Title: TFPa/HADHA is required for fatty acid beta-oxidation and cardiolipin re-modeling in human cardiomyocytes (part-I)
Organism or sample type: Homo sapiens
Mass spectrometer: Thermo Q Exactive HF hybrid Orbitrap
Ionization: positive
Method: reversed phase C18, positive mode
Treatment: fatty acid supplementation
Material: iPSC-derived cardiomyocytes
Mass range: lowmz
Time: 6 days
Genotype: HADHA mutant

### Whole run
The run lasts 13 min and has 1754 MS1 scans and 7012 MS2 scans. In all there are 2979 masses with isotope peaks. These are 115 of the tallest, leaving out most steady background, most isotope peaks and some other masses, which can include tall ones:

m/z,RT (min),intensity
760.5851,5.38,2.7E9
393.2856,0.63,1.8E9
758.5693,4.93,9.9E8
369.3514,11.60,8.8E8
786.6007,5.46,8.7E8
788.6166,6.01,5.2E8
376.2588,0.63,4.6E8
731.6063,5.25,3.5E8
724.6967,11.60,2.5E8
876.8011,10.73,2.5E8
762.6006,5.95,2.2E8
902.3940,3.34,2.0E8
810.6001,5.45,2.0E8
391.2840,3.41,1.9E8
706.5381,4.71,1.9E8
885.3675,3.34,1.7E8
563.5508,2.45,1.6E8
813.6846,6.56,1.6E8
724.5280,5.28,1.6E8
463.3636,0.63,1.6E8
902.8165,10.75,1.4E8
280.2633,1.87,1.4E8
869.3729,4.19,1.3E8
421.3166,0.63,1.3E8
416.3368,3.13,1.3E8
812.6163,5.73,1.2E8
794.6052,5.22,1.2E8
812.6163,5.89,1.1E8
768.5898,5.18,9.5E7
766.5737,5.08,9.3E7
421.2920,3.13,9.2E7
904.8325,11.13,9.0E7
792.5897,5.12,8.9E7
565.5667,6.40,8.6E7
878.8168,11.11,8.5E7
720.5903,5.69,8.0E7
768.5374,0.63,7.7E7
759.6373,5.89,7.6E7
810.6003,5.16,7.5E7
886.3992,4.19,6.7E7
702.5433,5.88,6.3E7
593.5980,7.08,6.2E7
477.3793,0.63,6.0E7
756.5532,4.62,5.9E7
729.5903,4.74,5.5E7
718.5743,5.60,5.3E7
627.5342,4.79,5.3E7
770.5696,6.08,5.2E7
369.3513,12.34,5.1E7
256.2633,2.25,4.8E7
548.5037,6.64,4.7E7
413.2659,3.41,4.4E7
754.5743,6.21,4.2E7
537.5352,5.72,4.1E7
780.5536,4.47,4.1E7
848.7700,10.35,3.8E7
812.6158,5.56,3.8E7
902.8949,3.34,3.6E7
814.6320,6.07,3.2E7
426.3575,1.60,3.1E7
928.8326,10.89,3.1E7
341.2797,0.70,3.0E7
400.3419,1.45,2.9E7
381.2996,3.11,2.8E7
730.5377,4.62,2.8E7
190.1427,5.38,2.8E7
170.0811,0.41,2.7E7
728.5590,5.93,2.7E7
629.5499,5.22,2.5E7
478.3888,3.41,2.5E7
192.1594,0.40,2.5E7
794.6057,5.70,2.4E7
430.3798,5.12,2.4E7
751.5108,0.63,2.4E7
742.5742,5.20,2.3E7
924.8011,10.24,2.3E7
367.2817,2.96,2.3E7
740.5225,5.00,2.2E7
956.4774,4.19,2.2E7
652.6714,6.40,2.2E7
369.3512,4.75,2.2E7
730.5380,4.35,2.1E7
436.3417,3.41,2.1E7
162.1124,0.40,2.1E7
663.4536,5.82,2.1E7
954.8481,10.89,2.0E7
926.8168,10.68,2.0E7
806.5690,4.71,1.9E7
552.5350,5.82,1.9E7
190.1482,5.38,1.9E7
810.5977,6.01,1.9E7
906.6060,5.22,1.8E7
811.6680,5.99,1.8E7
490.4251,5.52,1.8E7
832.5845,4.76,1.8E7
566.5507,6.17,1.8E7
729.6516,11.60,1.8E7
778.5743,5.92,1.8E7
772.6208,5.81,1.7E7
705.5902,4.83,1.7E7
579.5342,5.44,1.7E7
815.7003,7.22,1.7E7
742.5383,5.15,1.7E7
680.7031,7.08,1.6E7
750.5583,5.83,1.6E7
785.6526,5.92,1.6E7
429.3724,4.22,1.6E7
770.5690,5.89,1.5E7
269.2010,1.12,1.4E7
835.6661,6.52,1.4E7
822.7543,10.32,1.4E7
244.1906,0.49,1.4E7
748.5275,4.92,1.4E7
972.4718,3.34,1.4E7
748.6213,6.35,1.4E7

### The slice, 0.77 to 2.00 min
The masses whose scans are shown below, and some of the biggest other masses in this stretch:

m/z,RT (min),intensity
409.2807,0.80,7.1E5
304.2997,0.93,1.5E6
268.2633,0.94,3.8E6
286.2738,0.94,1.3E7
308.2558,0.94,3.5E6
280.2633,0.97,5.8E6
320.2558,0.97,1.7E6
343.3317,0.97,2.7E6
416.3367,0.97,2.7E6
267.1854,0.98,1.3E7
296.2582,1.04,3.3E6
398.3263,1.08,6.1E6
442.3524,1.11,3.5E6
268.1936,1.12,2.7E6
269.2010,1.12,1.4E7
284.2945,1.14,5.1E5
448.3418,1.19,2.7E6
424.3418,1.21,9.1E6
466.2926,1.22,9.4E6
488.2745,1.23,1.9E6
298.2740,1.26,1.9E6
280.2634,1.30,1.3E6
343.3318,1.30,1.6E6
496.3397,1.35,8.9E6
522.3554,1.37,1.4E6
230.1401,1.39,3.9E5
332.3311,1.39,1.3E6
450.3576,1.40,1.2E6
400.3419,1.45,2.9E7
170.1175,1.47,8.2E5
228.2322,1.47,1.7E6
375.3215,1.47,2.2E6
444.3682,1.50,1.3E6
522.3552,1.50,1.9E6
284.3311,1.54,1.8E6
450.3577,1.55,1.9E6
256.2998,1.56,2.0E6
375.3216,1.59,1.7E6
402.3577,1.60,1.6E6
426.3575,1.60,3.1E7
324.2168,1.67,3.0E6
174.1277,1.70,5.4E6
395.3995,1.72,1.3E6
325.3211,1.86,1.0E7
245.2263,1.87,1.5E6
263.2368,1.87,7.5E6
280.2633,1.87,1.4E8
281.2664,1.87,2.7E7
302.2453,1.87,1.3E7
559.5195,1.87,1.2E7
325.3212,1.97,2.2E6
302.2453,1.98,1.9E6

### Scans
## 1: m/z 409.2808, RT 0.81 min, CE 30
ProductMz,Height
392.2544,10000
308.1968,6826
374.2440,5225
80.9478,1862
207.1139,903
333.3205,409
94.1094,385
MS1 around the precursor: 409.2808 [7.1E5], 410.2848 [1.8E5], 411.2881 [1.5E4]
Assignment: Ion formula probably C21H37N4O4+.
Peaks:
- 308.1968 C16H26N3O3+
- 374.2440 C21H32N3O3+
- 392.2544 C21H34N3O4+

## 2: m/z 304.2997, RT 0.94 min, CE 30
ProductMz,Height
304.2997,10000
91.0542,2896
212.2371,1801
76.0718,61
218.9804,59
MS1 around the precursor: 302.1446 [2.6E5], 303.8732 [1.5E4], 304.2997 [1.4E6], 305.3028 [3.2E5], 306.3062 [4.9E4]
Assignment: Ion formula C21H38N+; adduct and structure open. Class: Benzene and substituted derivatives.
Peaks:
- 91.0542 C7H7+
- 212.2371 C14H30N+
- 304.2997 C21H38N+ (precursor)

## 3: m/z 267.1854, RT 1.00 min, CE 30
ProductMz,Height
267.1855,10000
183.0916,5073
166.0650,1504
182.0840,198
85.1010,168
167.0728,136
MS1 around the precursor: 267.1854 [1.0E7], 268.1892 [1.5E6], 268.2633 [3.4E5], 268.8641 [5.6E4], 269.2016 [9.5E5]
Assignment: Ion formula C18H23N2+; adduct and structure open.
Possible structures for C18H22N2 [M+H]+ (probability):
- CC(C)CC(C)N=C1C=CC(=Nc2ccccc2)C=C1, p=30%
- CCC(C)C(C)N=C1C=CC(=Nc2ccccc2)C=C1, p=4%
- something else, p=66%
Peaks:
- 166.0650 C12H8N+
- 183.0916 C12H11N2+
- 267.1855 C18H23N2+ (precursor)

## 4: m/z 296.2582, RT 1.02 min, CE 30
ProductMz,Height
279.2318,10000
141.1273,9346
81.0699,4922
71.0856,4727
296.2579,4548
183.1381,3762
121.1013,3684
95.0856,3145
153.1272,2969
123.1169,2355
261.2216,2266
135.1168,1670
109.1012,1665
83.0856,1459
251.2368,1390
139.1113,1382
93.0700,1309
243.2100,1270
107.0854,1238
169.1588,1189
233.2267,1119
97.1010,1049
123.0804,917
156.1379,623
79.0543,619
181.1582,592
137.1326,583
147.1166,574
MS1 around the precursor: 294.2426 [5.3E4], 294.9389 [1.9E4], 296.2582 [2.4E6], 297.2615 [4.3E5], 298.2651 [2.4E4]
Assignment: Ion formula C18H34NO2+; adduct and structure open.
Peaks:
- 71.0856 C5H11+
- 79.0543 C6H7+
- 81.0699 C6H9+
- 83.0856 C6H11+
- 93.0700 C7H9+
- 95.0856 C7H11+
- 97.1010 C7H13+
- 107.0854 C8H11+
- 109.1012 C8H13+
- 121.1013 C9H13+
- 123.0804 C8H11O+
- 123.1169 C9H15+
- 135.1168 C10H15+
- 137.1326 C10H17+
- 139.1113 C9H15O+
- 141.1273 C9H17O+
- 147.1166 C11H15+
- 153.1272 C10H17O+
- 156.1379 C9H18NO+
- 169.1588 C11H21O+
- 181.1582 C12H21O+
- 183.1381 C11H19O2+
- 233.2267 C17H29+
- 243.2100 C18H27+
- 251.2368 C17H31O+
- 261.2216 C18H29O+
- 279.2318 C18H31O2+
- 296.2579 C18H34NO2+ (precursor)

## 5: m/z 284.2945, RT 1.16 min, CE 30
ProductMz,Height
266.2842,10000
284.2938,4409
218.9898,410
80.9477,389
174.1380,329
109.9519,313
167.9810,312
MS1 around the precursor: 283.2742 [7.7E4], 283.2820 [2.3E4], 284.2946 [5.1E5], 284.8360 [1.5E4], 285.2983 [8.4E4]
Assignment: Ion C18H38NO+, likely [M+H]+ of C18H37NO; structure open.
Peaks:
- 266.2842 C18H36N+
- 284.2938 C18H38NO+ (precursor)

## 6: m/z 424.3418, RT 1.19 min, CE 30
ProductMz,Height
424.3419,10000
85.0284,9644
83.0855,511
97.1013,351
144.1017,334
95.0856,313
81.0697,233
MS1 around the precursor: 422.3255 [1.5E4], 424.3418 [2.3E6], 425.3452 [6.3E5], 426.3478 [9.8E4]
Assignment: Ion formula C25H46NO4+; adduct and structure open. Class: Fatty Acyls.
Peaks:
- 83.0855 C6H11+
- 85.0284 C4H5O2+
- 424.3419 C25H46NO4+ (precursor)

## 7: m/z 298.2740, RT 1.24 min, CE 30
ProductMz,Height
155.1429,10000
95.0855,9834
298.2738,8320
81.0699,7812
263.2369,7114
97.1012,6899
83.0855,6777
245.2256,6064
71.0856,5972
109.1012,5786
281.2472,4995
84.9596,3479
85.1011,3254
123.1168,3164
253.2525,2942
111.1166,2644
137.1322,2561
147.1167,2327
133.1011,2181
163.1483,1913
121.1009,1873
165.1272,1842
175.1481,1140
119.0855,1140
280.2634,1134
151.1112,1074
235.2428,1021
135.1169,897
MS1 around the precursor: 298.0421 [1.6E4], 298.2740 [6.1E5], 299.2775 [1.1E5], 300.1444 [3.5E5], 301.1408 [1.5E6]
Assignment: Ion formula C18H36NO2+; adduct and structure open. Class: Fatty Acyls.
Peaks:
- 71.0856 C5H11+
- 81.0699 C6H9+
- 83.0855 C6H11+
- 85.1011 C6H13+
- 95.0855 C7H11+
- 97.1012 C7H13+
- 109.1012 C8H13+
- 111.1166 C8H15+
- 119.0855 C9H11+
- 121.1009 C9H13+
- 123.1168 C9H15+
- 133.1011 C10H13+
- 135.1169 C10H15+
- 137.1322 C10H17+
- 147.1167 C11H15+
- 151.1112 C10H15O+
- 155.1429 C10H19O+
- 163.1483 C12H19+
- 235.2428 C17H31+
- 245.2256 C18H29+
- 253.2525 C17H33O+
- 263.2369 C18H31O+
- 280.2634 C18H34NO+
- 281.2472 C18H33O2+
- 298.2738 C18H36NO2+ (precursor)

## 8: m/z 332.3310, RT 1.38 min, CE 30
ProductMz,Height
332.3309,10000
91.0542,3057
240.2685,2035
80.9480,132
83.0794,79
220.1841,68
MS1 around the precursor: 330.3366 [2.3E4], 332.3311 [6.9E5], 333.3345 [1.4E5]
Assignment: Ion formula C23H42N+; adduct and structure open.
Peaks:
- 91.0542 C7H7+
- 240.2685 C16H34N+
- 332.3309 C23H42N+ (precursor)

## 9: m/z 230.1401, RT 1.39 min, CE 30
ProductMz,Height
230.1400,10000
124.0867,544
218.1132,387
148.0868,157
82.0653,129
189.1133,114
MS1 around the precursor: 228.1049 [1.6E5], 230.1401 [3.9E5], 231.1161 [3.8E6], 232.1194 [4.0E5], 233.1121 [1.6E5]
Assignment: Ion formula probably C12H16N5+. The call may need more than this one scan.
Peaks:
- 82.0653 C5H8N+
- 124.0867 C6H10N3+
- 148.0868 C8H10N3+
- 189.1133 C10H13N4+
- 230.1400 C12H16N5+ (precursor)

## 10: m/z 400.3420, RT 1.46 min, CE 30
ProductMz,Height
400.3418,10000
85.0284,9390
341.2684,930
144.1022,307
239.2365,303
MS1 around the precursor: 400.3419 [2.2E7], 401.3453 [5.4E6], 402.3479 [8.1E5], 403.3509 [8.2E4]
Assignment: Fragments are those of a acylcarnitine. Mass fits CAR 16:0, C23H45NO4, as [M+H]+. The spectrum gives chain length, not branching or attachment site.
Peaks:
- 85.0284 C4H5O2+
- 341.2684 C20H37O4+
- 400.3418 C23H46NO4+ (precursor)

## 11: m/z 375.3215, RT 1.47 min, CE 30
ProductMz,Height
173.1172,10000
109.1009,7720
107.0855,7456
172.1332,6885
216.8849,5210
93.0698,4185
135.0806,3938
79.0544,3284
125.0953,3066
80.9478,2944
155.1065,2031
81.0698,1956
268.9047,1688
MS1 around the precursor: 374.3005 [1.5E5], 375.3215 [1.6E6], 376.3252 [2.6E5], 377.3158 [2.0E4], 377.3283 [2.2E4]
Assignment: Level 4: C20H43N2O4+.
Peaks:
- 79.0544 C6H7+
- 81.0698 C6H9+
- 93.0698 C7H9+
- 107.0855 C8H11+
- 109.1009 C8H13+
- 125.0953 C8H13O+
- 135.0806 C9H11O+
- 155.1065 C9H15O2+
- 172.1332 C9H18NO2+
- 173.1172 C9H17O3+

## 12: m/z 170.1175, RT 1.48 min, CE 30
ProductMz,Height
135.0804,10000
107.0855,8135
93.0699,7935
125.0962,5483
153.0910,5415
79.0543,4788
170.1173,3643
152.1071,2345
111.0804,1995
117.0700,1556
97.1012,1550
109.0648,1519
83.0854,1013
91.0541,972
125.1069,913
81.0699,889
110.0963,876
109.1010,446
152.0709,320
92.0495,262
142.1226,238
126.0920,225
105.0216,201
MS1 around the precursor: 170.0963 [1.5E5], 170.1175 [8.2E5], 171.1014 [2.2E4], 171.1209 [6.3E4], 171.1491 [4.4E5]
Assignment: Ion formula C9H16NO2+; adduct and structure open.
Peaks:
- 79.0543 C6H7+
- 81.0699 C6H9+
- 83.0854 C6H11+
- 91.0541 C7H7+
- 93.0699 C7H9+
- 97.1012 C7H13+
- 107.0855 C8H11+
- 109.0648 C7H9O+
- 109.1010 C8H13+
- 110.0963 C7H12N+
- 111.0804 C7H11O+
- 117.0700 C9H9+
- 125.0962 C8H13O+
- 135.0804 C9H11O+
- 152.1071 C9H14NO+
- 153.0910 C9H13O2+
- 170.1173 C9H16NO2+ (precursor)

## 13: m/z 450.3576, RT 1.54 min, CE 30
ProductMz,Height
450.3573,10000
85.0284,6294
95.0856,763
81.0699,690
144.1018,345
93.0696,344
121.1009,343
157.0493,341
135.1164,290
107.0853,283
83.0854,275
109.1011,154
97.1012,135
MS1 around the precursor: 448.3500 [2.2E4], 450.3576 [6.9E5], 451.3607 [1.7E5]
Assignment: Ion formula C27H48NO4+; adduct and structure open. Class: Fatty Acyls.
Peaks:
- 81.0699 C6H9+
- 83.0854 C6H11+
- 85.0284 C4H5O2+
- 93.0696 C7H9+
- 95.0856 C7H11+
- 107.0853 C8H11+
- 121.1009 C9H13+
- 135.1164 C10H15+
- 144.1018 C7H14NO2+
- 157.0493 C7H9O4+
- 450.3573 C27H48NO4+ (precursor)

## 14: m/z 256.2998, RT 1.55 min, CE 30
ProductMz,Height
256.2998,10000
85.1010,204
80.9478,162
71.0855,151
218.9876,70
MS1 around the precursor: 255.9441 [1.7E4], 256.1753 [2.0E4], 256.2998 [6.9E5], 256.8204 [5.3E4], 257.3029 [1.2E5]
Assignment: Ion formula C17H38N+; adduct and structure open.
Peaks:
- 71.0855 C5H11+
- 85.1010 C6H13+
- 256.2998 C17H38N+ (precursor)

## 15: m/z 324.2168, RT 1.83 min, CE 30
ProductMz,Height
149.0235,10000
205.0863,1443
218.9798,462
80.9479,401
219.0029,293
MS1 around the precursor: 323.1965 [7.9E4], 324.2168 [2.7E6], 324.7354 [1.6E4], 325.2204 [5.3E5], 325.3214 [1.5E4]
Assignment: Ion C18H30NO4+, likely [M+NH4]+ of C18H26O4; structure open. Class: Benzene and substituted derivatives.
Possible structures for C18H26O4 [M+NH4]+ (probability):
- 1-O-butyl 2-O-hexyl benzene-1,2-dicarboxylate, CCCCCCOC(=O)c1ccccc1C(=O)OCCCC, p=12%
- something else, p=88%
Peaks:
- 149.0235 C8H5O3+

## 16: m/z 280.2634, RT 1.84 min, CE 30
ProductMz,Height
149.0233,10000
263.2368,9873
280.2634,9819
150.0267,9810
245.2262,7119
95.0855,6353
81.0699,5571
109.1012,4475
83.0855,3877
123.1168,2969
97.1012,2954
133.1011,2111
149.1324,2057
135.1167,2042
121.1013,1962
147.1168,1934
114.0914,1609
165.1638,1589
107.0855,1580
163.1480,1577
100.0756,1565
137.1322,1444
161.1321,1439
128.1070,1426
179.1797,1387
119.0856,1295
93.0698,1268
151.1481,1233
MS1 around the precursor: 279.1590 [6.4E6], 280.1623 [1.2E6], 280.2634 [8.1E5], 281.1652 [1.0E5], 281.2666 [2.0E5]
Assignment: Ion formula C18H34NO+; adduct and structure open. Class: Fatty Acyls. The spectrum may be mixed.
Peaks:
- 81.0699 C6H9+
- 83.0855 C6H11+
- 93.0698 C7H9+
- 95.0855 C7H11+
- 97.1012 C7H13+
- 100.0756 C5H10NO+
- 107.0855 C8H11+
- 109.1012 C8H13+
- 114.0914 C6H12NO+
- 119.0856 C9H11+
- 121.1013 C9H13+
- 123.1168 C9H15+
- 128.1070 C7H14NO+
- 133.1011 C10H13+
- 135.1167 C10H15+
- 137.1322 C10H17+
- 147.1168 C11H15+
- 149.1324 C11H17+
- 151.1481 C11H19+
- 163.1480 C12H19+
- 165.1638 C12H21+
- 179.1797 C13H23+
- 245.2262 C18H29+
- 263.2368 C18H31O+
- 280.2634 C18H34NO+ (precursor)

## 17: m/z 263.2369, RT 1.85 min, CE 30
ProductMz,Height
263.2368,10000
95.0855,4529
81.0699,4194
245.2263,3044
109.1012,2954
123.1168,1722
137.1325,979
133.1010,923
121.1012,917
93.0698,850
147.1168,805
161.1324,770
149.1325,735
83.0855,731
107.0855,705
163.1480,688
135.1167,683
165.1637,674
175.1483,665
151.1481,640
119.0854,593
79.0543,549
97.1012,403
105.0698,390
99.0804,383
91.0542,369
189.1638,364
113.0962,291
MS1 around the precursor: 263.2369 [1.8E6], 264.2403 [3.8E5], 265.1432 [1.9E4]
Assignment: Elutes with scan 16, and the two masses fit one molecule, C18H33NO, as [M+H]+ there and [M+H-NH3]+ here. The ion is then C18H31O+.
Peaks:
- 79.0543 C6H7+
- 81.0699 C6H9+
- 83.0855 C6H11+
- 91.0542 C7H7+
- 93.0698 C7H9+
- 95.0855 C7H11+
- 97.1012 C7H13+
- 99.0804 C6H11O+
- 105.0698 C8H9+
- 107.0855 C8H11+
- 109.1012 C8H13+
- 113.0962 C7H13O+
- 119.0854 C9H11+
- 121.1012 C9H13+
- 123.1168 C9H15+
- 133.1010 C10H13+
- 135.1167 C10H15+
- 137.1325 C10H17+
- 147.1168 C11H15+
- 149.1325 C11H17+
- 151.1481 C11H19+
- 161.1324 C12H17+
- 163.1480 C12H19+
- 165.1637 C12H21+
- 175.1483 C13H19+
- 189.1638 C14H21+
- 245.2263 C18H29+
- 263.2368 C18H31O+ (precursor)

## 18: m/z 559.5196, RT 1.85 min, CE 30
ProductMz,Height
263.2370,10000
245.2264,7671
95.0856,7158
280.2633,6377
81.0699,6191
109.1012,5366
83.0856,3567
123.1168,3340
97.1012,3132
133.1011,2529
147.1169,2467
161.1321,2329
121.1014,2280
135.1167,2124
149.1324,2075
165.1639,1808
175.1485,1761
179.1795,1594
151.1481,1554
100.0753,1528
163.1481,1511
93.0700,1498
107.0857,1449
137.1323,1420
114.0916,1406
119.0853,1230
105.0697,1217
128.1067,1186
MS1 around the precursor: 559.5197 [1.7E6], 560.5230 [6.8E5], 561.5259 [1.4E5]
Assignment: Comes out with scan 16, and the two masses fit one molecule, C18H33NO, as [M+H]+ there and [2M+H]+ here. That would make the ion C36H67N2O2+.
Peaks:
- 81.0699 C6H9+
- 83.0856 C6H11+
- 93.0700 C7H9+
- 95.0856 C7H11+
- 97.1012 C7H13+
- 100.0753 C5H10NO+
- 105.0697 C8H9+
- 107.0857 C8H11+
- 109.1012 C8H13+
- 114.0916 C6H12NO+
- 119.0853 C9H11+
- 121.1014 C9H13+
- 123.1168 C9H15+
- 128.1067 C7H14NO+
- 133.1011 C10H13+
- 135.1167 C10H15+
- 137.1323 C10H17+
- 147.1169 C11H15+
- 149.1324 C11H17+
- 151.1481 C11H19+
- 161.1321 C12H17+
- 163.1481 C12H19+
- 165.1639 C12H21+
- 175.1485 C13H19+
- 179.1795 C13H23+
- 245.2264 C18H29+
- 263.2370 C18H31O+
- 280.2633 C18H34NO+

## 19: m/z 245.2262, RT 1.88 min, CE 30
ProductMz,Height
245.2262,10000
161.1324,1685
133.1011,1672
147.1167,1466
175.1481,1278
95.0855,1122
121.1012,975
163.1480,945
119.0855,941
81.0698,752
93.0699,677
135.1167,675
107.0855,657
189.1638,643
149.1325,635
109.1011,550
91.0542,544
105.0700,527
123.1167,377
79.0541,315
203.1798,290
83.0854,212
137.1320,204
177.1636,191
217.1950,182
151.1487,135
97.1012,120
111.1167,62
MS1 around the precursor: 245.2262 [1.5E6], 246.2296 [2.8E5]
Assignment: Ion formula C18H29+; adduct and structure open.
Peaks:
- 79.0541 C6H7+
- 81.0698 C6H9+
- 83.0854 C6H11+
- 91.0542 C7H7+
- 93.0699 C7H9+
- 95.0855 C7H11+
- 97.1012 C7H13+
- 105.0700 C8H9+
- 107.0855 C8H11+
- 109.1011 C8H13+
- 119.0855 C9H11+
- 121.1012 C9H13+
- 123.1167 C9H15+
- 133.1011 C10H13+
- 135.1167 C10H15+
- 137.1320 C10H17+
- 147.1167 C11H15+
- 149.1325 C11H17+
- 151.1487 C11H19+
- 161.1324 C12H17+
- 163.1480 C12H19+
- 175.1481 C13H19+
- 177.1636 C13H21+
- 189.1638 C14H21+
- 203.1798 C15H23+
- 217.1950 C16H25+
- 245.2262 C18H29+ (precursor)

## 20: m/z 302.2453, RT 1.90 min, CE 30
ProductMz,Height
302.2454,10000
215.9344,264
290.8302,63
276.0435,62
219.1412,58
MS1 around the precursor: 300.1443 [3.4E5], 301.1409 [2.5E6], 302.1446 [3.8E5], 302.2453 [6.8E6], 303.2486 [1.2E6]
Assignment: Appears at about the same time as scan 16, and together they fit one molecule, C18H33NO, as [M+H]+ there and [M+Na]+ here. So this ion is probably C18H33NNaO+.

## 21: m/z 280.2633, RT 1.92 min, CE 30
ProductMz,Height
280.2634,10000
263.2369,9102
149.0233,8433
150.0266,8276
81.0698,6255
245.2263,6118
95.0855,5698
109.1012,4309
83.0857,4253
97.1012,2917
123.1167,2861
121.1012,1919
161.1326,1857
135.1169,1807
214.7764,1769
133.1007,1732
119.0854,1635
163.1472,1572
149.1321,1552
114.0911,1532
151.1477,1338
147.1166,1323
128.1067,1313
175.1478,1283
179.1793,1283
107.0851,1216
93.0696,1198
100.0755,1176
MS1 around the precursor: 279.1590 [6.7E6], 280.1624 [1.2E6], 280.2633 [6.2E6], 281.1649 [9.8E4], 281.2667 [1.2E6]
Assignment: Probably FA 18:2 amide, C18H33NO, as [M+H]+.
Peaks:
- 81.0698 C6H9+
- 83.0857 C6H11+
- 93.0696 C7H9+
- 95.0855 C7H11+
- 97.1012 C7H13+
- 100.0755 C5H10NO+
- 107.0851 C8H11+
- 109.1012 C8H13+
- 114.0911 C6H12NO+
- 119.0854 C9H11+
- 121.1012 C9H13+
- 123.1167 C9H15+
- 128.1067 C7H14NO+
- 133.1007 C10H13+
- 135.1169 C10H15+
- 147.1166 C11H15+
- 149.1321 C11H17+
- 151.1477 C11H19+
- 163.1472 C12H19+
- 179.1793 C13H23+
- 245.2263 C18H29+
- 263.2369 C18H31O+
- 280.2634 C18H34NO+ (precursor)

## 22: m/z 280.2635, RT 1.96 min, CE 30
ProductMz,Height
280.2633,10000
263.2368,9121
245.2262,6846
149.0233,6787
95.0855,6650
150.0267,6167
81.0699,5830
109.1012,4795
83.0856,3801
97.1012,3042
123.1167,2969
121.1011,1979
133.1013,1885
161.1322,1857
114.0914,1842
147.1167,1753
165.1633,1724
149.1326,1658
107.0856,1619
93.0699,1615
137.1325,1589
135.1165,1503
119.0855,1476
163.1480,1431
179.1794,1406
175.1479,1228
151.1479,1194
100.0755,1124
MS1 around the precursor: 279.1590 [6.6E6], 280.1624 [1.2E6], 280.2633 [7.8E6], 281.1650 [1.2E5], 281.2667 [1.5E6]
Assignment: Tentatively the lipid FA 18:2 amide (C18H33NO, [M+H]+).
Peaks:
- 81.0699 C6H9+
- 83.0856 C6H11+
- 93.0699 C7H9+
- 95.0855 C7H11+
- 97.1012 C7H13+
- 100.0755 C5H10NO+
- 107.0856 C8H11+
- 109.1012 C8H13+
- 114.0914 C6H12NO+
- 119.0855 C9H11+
- 121.1011 C9H13+
- 123.1167 C9H15+
- 133.1013 C10H13+
- 135.1165 C10H15+
- 137.1325 C10H17+
- 147.1167 C11H15+
- 149.1326 C11H17+
- 151.1479 C11H19+
- 163.1480 C12H19+
- 165.1633 C12H21+
- 179.1794 C13H23+
- 245.2262 C18H29+
- 263.2368 C18H31O+
- 280.2633 C18H34NO+ (precursor)

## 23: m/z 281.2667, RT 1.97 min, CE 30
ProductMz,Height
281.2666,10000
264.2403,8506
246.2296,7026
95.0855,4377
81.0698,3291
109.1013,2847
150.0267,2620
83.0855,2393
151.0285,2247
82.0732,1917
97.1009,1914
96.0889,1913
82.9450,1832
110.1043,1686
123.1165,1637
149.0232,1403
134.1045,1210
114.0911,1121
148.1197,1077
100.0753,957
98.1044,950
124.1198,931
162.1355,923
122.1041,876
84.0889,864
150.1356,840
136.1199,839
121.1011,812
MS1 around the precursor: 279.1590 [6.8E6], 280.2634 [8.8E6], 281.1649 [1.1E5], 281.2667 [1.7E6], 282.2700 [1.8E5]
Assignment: Ion formula C18H34NO+; adduct and structure open. What was isolated is the M+1 isotope of that ion.

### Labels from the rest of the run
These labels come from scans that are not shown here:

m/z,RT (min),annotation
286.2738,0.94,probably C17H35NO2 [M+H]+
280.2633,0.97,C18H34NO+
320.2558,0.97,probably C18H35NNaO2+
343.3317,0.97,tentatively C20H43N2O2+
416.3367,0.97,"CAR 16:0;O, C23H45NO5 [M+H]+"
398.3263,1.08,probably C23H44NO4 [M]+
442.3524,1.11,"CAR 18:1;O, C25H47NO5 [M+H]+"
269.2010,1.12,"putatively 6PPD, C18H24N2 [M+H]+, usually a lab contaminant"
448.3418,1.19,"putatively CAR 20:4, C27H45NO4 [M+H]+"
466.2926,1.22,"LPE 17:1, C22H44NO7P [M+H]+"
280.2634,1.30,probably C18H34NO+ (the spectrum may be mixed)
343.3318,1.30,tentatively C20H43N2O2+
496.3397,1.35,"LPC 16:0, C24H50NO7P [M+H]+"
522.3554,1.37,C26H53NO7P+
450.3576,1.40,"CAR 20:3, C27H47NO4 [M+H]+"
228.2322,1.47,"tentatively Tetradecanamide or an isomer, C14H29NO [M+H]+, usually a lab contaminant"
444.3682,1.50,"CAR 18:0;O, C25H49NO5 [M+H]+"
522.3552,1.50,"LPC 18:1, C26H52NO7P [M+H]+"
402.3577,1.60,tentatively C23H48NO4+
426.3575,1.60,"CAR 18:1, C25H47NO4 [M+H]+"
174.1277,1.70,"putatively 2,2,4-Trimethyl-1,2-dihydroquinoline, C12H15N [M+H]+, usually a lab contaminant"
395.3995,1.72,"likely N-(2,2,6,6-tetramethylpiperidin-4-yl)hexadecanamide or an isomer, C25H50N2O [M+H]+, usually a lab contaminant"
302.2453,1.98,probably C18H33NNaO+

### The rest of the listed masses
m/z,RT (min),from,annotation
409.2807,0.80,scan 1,tentatively C21H37N4O4+
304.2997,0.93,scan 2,C21H38N+
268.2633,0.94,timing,probably [M+H-H2O]+ of the molecule that gives 286.2738 (C17H35NO2)
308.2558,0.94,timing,probably [M+Na]+ of the molecule that gives 286.2738 (C17H35NO2)
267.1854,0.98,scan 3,C18H23N2+
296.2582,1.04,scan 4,C18H34NO2+
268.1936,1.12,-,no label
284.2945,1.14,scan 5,probably C18H37NO [M+H]+
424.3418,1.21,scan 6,C25H46NO4+
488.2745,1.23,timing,probably [M+Na]+ of the molecule that gives 466.2926 (LPE 17:1)
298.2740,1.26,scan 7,C18H36NO2+
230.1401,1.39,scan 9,tentatively C12H16N5+
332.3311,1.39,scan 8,C23H42N+
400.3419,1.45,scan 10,"CAR 16:0, C23H45NO4 [M+H]+"
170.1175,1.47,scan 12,C9H16NO2+
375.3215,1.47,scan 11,C20H43N2O4+
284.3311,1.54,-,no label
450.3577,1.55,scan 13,C27H48NO4+
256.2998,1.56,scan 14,C17H38N+
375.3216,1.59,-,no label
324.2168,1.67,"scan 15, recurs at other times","probably C18H26O4 [M+NH4]+ (perhaps background, or a peak's tail)"
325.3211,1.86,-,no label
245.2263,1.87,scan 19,C18H29+
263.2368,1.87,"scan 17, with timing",probably [M+H-NH3]+ of the molecule that gives 280.2633 (likely FA 18:2 amide)
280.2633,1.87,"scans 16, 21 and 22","likely FA 18:2 amide, C18H33NO [M+H]+"
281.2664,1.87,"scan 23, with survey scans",probably an isotope peak of 280.2633
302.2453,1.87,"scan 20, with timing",probably [M+Na]+ of the molecule that gives 280.2633 (likely FA 18:2 amide)
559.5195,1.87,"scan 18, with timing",probably [2M+H]+ of the molecule that gives 280.2633 (likely FA 18:2 amide)
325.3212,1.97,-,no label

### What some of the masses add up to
- At 0.94 min, 3 masses probably come from one molecule, C17H35NO2: 286.2738 [M+H]+, 308.2558 [M+Na]+ and 268.2633 [M+H-H2O]+.
- At 1.22 min, 2 masses probably come from one molecule, LPE 17:1 (C22H44NO7P): 466.2926 [M+H]+ and 488.2745 [M+Na]+.
- At 1.87 min, 4 masses probably come from one molecule, likely FA 18:2 amide (C18H33NO): 280.2633 [M+H]+, 302.2453 [M+Na]+, 559.5195 [2M+H]+ and 263.2368 [M+H-NH3]+.